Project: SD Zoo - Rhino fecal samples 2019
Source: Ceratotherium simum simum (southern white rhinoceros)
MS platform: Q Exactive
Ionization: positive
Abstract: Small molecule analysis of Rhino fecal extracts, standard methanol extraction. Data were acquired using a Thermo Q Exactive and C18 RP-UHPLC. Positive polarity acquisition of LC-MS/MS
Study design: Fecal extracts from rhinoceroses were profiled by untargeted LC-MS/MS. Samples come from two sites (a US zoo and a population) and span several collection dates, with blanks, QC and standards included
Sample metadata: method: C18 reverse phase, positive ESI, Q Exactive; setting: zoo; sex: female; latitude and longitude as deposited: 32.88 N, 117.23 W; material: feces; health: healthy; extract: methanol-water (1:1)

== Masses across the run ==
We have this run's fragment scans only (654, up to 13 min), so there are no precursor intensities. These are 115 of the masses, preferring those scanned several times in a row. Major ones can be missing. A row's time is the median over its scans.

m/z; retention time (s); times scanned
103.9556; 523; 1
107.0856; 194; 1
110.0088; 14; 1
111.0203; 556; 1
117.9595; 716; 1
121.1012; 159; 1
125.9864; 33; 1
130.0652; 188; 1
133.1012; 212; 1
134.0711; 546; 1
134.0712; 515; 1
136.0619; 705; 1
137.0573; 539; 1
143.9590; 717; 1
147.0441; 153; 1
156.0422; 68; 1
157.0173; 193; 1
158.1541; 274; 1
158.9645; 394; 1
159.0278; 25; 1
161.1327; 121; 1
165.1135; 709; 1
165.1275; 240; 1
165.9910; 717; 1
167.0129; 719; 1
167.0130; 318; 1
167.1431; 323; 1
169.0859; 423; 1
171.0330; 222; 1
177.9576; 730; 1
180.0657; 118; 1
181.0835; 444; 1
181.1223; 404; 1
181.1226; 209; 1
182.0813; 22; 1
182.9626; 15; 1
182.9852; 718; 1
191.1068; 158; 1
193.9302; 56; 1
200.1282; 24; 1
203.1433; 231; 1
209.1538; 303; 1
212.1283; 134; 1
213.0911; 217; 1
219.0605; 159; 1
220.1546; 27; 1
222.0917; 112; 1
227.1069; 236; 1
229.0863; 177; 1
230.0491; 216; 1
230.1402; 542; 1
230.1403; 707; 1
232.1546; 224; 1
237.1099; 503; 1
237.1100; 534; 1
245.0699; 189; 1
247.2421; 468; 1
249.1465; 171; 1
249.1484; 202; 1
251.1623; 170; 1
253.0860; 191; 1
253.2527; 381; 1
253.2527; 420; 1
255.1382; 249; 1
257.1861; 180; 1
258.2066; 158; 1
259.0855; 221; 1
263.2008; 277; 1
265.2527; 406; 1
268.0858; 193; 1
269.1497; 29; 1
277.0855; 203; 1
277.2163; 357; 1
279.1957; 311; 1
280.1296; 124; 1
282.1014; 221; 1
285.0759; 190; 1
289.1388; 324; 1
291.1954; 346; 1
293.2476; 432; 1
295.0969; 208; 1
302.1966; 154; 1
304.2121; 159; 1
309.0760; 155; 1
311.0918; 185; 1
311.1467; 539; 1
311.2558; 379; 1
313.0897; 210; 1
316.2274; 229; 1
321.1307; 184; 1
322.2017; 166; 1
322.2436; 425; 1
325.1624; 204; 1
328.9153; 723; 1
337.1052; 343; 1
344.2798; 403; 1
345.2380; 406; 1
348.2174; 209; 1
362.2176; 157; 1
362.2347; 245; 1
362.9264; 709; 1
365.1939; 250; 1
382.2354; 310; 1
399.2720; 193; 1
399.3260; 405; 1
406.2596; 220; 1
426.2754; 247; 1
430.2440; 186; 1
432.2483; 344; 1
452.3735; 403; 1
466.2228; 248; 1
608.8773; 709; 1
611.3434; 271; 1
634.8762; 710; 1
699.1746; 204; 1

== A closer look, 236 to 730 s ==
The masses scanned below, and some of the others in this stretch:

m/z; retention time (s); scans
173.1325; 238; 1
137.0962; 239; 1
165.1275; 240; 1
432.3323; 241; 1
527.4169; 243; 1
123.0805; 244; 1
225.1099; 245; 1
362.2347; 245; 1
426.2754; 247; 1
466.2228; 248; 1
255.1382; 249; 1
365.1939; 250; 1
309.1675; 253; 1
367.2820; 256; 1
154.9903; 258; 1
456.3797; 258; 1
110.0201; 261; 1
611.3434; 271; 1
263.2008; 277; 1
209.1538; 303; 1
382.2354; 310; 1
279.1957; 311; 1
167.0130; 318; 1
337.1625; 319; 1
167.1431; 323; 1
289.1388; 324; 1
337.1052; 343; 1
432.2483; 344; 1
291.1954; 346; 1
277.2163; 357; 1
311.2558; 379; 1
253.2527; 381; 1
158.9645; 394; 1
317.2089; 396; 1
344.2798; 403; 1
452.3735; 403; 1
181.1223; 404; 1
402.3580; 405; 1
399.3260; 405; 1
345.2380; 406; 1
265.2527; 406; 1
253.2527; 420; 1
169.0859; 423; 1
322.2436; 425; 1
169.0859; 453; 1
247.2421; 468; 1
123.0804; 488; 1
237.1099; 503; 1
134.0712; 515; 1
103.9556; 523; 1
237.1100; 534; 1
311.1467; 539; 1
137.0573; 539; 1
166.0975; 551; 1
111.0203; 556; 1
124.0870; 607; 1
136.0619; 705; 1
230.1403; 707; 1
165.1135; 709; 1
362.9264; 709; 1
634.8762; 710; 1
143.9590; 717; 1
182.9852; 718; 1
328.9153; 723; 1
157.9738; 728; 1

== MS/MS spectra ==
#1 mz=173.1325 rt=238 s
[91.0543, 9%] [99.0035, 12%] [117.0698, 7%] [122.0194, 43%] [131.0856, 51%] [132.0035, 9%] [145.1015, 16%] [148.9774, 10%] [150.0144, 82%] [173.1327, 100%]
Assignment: Ion formula C13H17+; adduct and structure open.

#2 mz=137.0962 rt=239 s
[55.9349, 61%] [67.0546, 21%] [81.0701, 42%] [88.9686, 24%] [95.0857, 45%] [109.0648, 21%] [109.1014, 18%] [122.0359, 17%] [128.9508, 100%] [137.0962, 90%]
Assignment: Ion formula C9H13O+; adduct and structure open.
Annotated peaks:
m/z 67.0546 C5H7+ loss of C4H6O
m/z 81.0701 C6H9+ loss of C3H4O
m/z 95.0857 C7H11+ loss of C2H2O
m/z 109.0648 C7H9O+ loss of C2H4
m/z 109.1014 C8H13+ loss of CO
m/z 137.0962 precursor

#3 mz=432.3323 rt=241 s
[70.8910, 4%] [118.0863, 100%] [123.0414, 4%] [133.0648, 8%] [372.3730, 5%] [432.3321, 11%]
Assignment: Ion formula probably C23H46NO6+. This ion alone may not settle the call.
Annotated peaks:
m/z 118.0863 C5H12NO2+
m/z 133.0648 C9H9O+
m/z 432.3321 precursor

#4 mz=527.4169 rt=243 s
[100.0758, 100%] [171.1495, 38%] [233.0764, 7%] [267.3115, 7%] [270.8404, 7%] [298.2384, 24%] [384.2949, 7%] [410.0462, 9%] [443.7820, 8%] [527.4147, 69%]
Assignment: By mass alone: 171.1495 C9H19N2O+, 100.0758 C5H10NO+. Formula candidates: C28H55N4O5+, score 0.26. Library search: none.

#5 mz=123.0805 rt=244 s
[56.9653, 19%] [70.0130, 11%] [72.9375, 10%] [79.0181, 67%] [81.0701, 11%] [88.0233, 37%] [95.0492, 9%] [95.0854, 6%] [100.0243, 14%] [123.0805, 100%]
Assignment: Likely formula C8H10O ([M+H]+, ion C8H11O+).

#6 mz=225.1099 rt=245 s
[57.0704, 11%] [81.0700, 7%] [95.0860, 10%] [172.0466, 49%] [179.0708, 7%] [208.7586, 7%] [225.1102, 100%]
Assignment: Ion formula C10H18NaO4+; adduct and structure open. This ion alone may not settle the call.

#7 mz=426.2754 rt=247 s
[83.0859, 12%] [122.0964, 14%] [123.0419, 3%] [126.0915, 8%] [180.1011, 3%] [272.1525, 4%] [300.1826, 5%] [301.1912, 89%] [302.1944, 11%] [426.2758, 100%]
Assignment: Ion formula probably C25H36N3O3+.
Annotated peaks:
m/z 83.0859 C6H11+
m/z 122.0964 C8H12N+
m/z 126.0915 C7H12NO+
m/z 301.1912 C18H25N2O2+
m/z 426.2758 precursor

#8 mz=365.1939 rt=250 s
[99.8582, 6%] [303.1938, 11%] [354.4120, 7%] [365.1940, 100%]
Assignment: Ion formula probably C18H30NaO6+.

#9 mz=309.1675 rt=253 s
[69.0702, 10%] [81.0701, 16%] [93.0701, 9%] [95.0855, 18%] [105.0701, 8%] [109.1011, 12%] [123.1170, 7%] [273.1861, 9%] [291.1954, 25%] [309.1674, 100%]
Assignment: Likely formula C15H26O5 ([M+Na]+, ion C15H26NaO5+).
Annotated peaks:
m/z 69.0702 C5H9+
m/z 81.0701 C6H9+
m/z 93.0701 C7H9+
m/z 95.0855 C7H11+
m/z 105.0701 C8H9+
m/z 109.1011 C8H13+
m/z 123.1170 C9H15+
m/z 309.1674 precursor

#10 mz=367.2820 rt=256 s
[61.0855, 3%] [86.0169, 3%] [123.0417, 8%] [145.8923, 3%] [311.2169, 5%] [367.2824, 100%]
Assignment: Ion formula probably C20H40NaO4+.

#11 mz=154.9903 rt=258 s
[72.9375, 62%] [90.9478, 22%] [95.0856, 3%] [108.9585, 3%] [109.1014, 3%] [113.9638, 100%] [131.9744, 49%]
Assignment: Likely inorganic or metal-containing ion.

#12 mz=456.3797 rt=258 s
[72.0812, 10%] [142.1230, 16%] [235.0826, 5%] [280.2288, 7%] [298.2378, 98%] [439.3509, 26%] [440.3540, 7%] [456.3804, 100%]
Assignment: Likely formula C25H49N3O4 ([M+H]+, ion C25H50N3O4+).
Annotated peaks:
m/z 72.0812 C4H10N+
m/z 142.1230 C8H16NO+
m/z 298.2378 C17H32NO3+
m/z 456.3804 precursor

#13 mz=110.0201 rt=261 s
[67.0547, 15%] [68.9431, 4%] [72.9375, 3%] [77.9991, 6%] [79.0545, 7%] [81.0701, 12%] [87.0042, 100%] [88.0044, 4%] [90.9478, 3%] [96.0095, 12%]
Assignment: No confident formula. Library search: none.

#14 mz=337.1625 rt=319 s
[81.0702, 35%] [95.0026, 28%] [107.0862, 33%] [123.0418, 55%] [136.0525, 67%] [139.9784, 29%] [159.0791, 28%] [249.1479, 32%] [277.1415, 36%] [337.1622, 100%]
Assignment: Ion formula probably C16H26NaO6+.
Annotated peaks:
m/z 81.0702 C6H9+
m/z 107.0862 C8H11+
m/z 123.0418 C5H8NaO2+
m/z 136.0525 C8H8O2+•
m/z 159.0791 C9H12NaO+
m/z 249.1479 C15H21O3+
m/z 277.1415 C14H22NaO4+ loss of C2H4O2
m/z 337.1622 precursor
Structure candidates for C16H26O6 [M+Na]+, most likely first:
CC(=O)OCC(C)C1CC(OC(C)=O)C(C)C1COC(C)=O 17%
not listed 83%

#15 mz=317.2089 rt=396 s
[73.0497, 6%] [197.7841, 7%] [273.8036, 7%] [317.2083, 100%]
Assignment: Ion formula probably C18H30NaO3+. This ion alone may not settle the call.

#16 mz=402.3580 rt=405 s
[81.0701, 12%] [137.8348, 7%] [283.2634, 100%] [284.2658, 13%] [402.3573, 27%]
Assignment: Ion formula probably C23H48NO4+.
Annotated peaks:
m/z 81.0701 C6H9+
m/z 283.2634 C18H35O2+
m/z 402.3573 precursor

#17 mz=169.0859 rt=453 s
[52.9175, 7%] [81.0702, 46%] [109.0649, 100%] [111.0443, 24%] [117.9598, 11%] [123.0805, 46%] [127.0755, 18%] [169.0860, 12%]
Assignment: Likely formula C9H12O3 ([M+H]+, ion C9H13O3+).
Annotated peaks:
m/z 81.0702 C6H9+ loss of C3H4O3
m/z 109.0649 C7H9O+ loss of C2H4O2
m/z 111.0443 C6H7O2+ loss of C3H6O
m/z 123.0805 C8H11O+ loss of CH2O2
m/z 127.0755 C7H11O2+ loss of C2H2O
m/z 169.0860 precursor
Structure candidates for C9H12O3 [M+H]+, most likely first:
3-methyl-2-(3-oxobutyl)-2H-furan-5-one, CC(=O)CCC1OC(=O)C=C1C 40%
3,5-dimethyl-5-(2-oxopropyl)furan-2-one, CC(=O)CC1(C)C=C(C)C(=O)O1 10%
CC(=O)CCC1=C(C)COC1=O (in silico) 5%
not listed 45%

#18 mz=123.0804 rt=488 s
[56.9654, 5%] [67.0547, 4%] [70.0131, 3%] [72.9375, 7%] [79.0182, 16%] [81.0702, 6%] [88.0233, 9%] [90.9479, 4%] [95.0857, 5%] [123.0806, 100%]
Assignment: Likely formula C8H10O ([M+H]+, ion C8H11O+).
Annotated peaks:
m/z 67.0547 C5H7+ loss of C3H4O
m/z 79.0182 C5H3O+ loss of C3H8
m/z 81.0702 C6H9+ loss of C2H2O
m/z 95.0857 C7H11+ loss of CO
m/z 123.0806 precursor

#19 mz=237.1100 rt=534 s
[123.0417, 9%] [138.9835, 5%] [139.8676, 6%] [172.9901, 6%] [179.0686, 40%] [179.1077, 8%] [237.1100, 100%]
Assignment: Ion formula C11H18NaO4+; adduct and structure open.
Annotated peaks:
m/z 123.0417 C5H8NaO2+
m/z 179.0686 C8H12NaO3+ loss of C3H6O
m/z 179.1077 C11H15O2+
m/z 237.1100 precursor

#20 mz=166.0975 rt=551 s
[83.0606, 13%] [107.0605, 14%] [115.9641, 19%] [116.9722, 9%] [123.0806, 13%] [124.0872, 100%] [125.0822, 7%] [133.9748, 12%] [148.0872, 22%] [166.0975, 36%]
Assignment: Likely formula C8H11N3O ([M+H]+, ion C8H12N3O+).
Annotated peaks:
m/z 83.0606 C4H7N2+ loss of C4H5NO
m/z 107.0605 C6H7N2+ loss of C2H5NO
m/z 124.0872 C6H10N3+ loss of C2H2O
m/z 148.0872 C8H10N3+ loss of H2O
m/z 166.0975 precursor

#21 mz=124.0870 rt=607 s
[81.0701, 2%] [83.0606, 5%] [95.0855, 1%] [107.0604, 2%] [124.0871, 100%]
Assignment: Ion formula C6H10N3+; adduct and structure open.
Annotated peaks:
m/z 83.0606 C4H7N2+ loss of C2H3N
m/z 107.0604 C6H7N2+ loss of NH3
m/z 124.0871 precursor

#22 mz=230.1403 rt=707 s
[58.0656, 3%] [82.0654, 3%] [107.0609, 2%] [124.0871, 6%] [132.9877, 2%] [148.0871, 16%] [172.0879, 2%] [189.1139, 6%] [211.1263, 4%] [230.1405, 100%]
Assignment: Ion formula C12H16N5+; adduct and structure open.
Annotated peaks:
m/z 58.0656 C3H8N+
m/z 82.0654 C5H8N+
m/z 107.0609 C6H7N2+
m/z 124.0871 C6H10N3+
m/z 148.0871 C8H10N3+ loss of C4H6N2
m/z 172.0879 C10H10N3+ loss of C2H6N2
m/z 189.1139 C10H13N4+ loss of C2H3N
m/z 230.1405 precursor

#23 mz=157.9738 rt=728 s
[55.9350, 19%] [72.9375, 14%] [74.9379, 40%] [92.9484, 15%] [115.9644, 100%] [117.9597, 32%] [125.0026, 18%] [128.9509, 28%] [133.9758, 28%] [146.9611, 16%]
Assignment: Likely inorganic or metal-containing ion.

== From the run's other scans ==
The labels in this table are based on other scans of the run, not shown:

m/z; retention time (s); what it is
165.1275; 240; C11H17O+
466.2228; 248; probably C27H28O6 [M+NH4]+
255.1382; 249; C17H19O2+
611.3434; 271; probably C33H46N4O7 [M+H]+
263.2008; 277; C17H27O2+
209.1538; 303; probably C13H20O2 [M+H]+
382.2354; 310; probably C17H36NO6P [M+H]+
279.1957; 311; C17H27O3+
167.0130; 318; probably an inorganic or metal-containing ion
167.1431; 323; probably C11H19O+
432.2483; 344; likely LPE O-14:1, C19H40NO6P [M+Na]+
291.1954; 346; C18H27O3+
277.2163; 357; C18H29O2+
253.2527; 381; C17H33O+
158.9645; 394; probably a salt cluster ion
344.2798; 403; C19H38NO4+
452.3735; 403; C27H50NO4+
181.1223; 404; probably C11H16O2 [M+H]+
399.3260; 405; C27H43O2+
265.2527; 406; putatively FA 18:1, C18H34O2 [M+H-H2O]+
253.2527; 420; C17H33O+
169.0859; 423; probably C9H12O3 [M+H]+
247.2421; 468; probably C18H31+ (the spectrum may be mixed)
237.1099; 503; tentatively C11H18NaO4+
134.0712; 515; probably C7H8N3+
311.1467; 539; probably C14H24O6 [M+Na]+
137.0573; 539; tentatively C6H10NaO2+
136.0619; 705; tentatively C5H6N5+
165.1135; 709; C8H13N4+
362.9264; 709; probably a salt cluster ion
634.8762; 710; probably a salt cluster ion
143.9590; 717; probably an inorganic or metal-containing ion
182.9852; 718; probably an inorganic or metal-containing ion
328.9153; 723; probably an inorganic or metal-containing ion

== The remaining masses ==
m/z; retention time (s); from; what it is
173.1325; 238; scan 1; probably C13H17+
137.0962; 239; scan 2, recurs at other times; C9H13O+ (perhaps background, or a peak's tail)
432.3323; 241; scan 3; tentatively C23H46NO6+
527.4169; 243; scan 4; unassigned
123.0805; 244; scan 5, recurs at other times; probably C8H10O [M+H]+ (perhaps background, or a peak's tail)
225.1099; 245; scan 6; probably C10H18NaO4+
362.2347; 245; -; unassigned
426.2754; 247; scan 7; tentatively C25H36N3O3+
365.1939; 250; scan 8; tentatively C18H30NaO6+
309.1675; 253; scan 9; probably C15H26O5 [M+Na]+
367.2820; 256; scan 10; tentatively C20H40NaO4+
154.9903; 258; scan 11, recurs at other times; probably an inorganic or metal-containing ion (perhaps background, or a peak's tail)
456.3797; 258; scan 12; probably C25H49N3O4 [M+H]+
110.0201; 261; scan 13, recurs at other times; unassigned (perhaps background, or a peak's tail)
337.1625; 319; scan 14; tentatively C16H26NaO6+
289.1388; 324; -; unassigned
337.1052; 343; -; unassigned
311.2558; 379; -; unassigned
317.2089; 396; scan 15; tentatively C18H30NaO3+
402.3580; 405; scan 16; tentatively C23H48NO4+
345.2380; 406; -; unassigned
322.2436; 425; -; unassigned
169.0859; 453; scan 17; probably C9H12O3 [M+H]+
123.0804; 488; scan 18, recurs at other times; probably C8H10O [M+H]+ (perhaps background, or a peak's tail)
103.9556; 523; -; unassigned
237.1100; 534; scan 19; C11H18NaO4+
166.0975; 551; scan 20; probably C8H11N3O [M+H]+
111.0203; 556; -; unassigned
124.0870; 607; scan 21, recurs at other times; C6H10N3+ (perhaps background, or a peak's tail)
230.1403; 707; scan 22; C12H16N5+
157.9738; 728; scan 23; probably an inorganic or metal-containing ion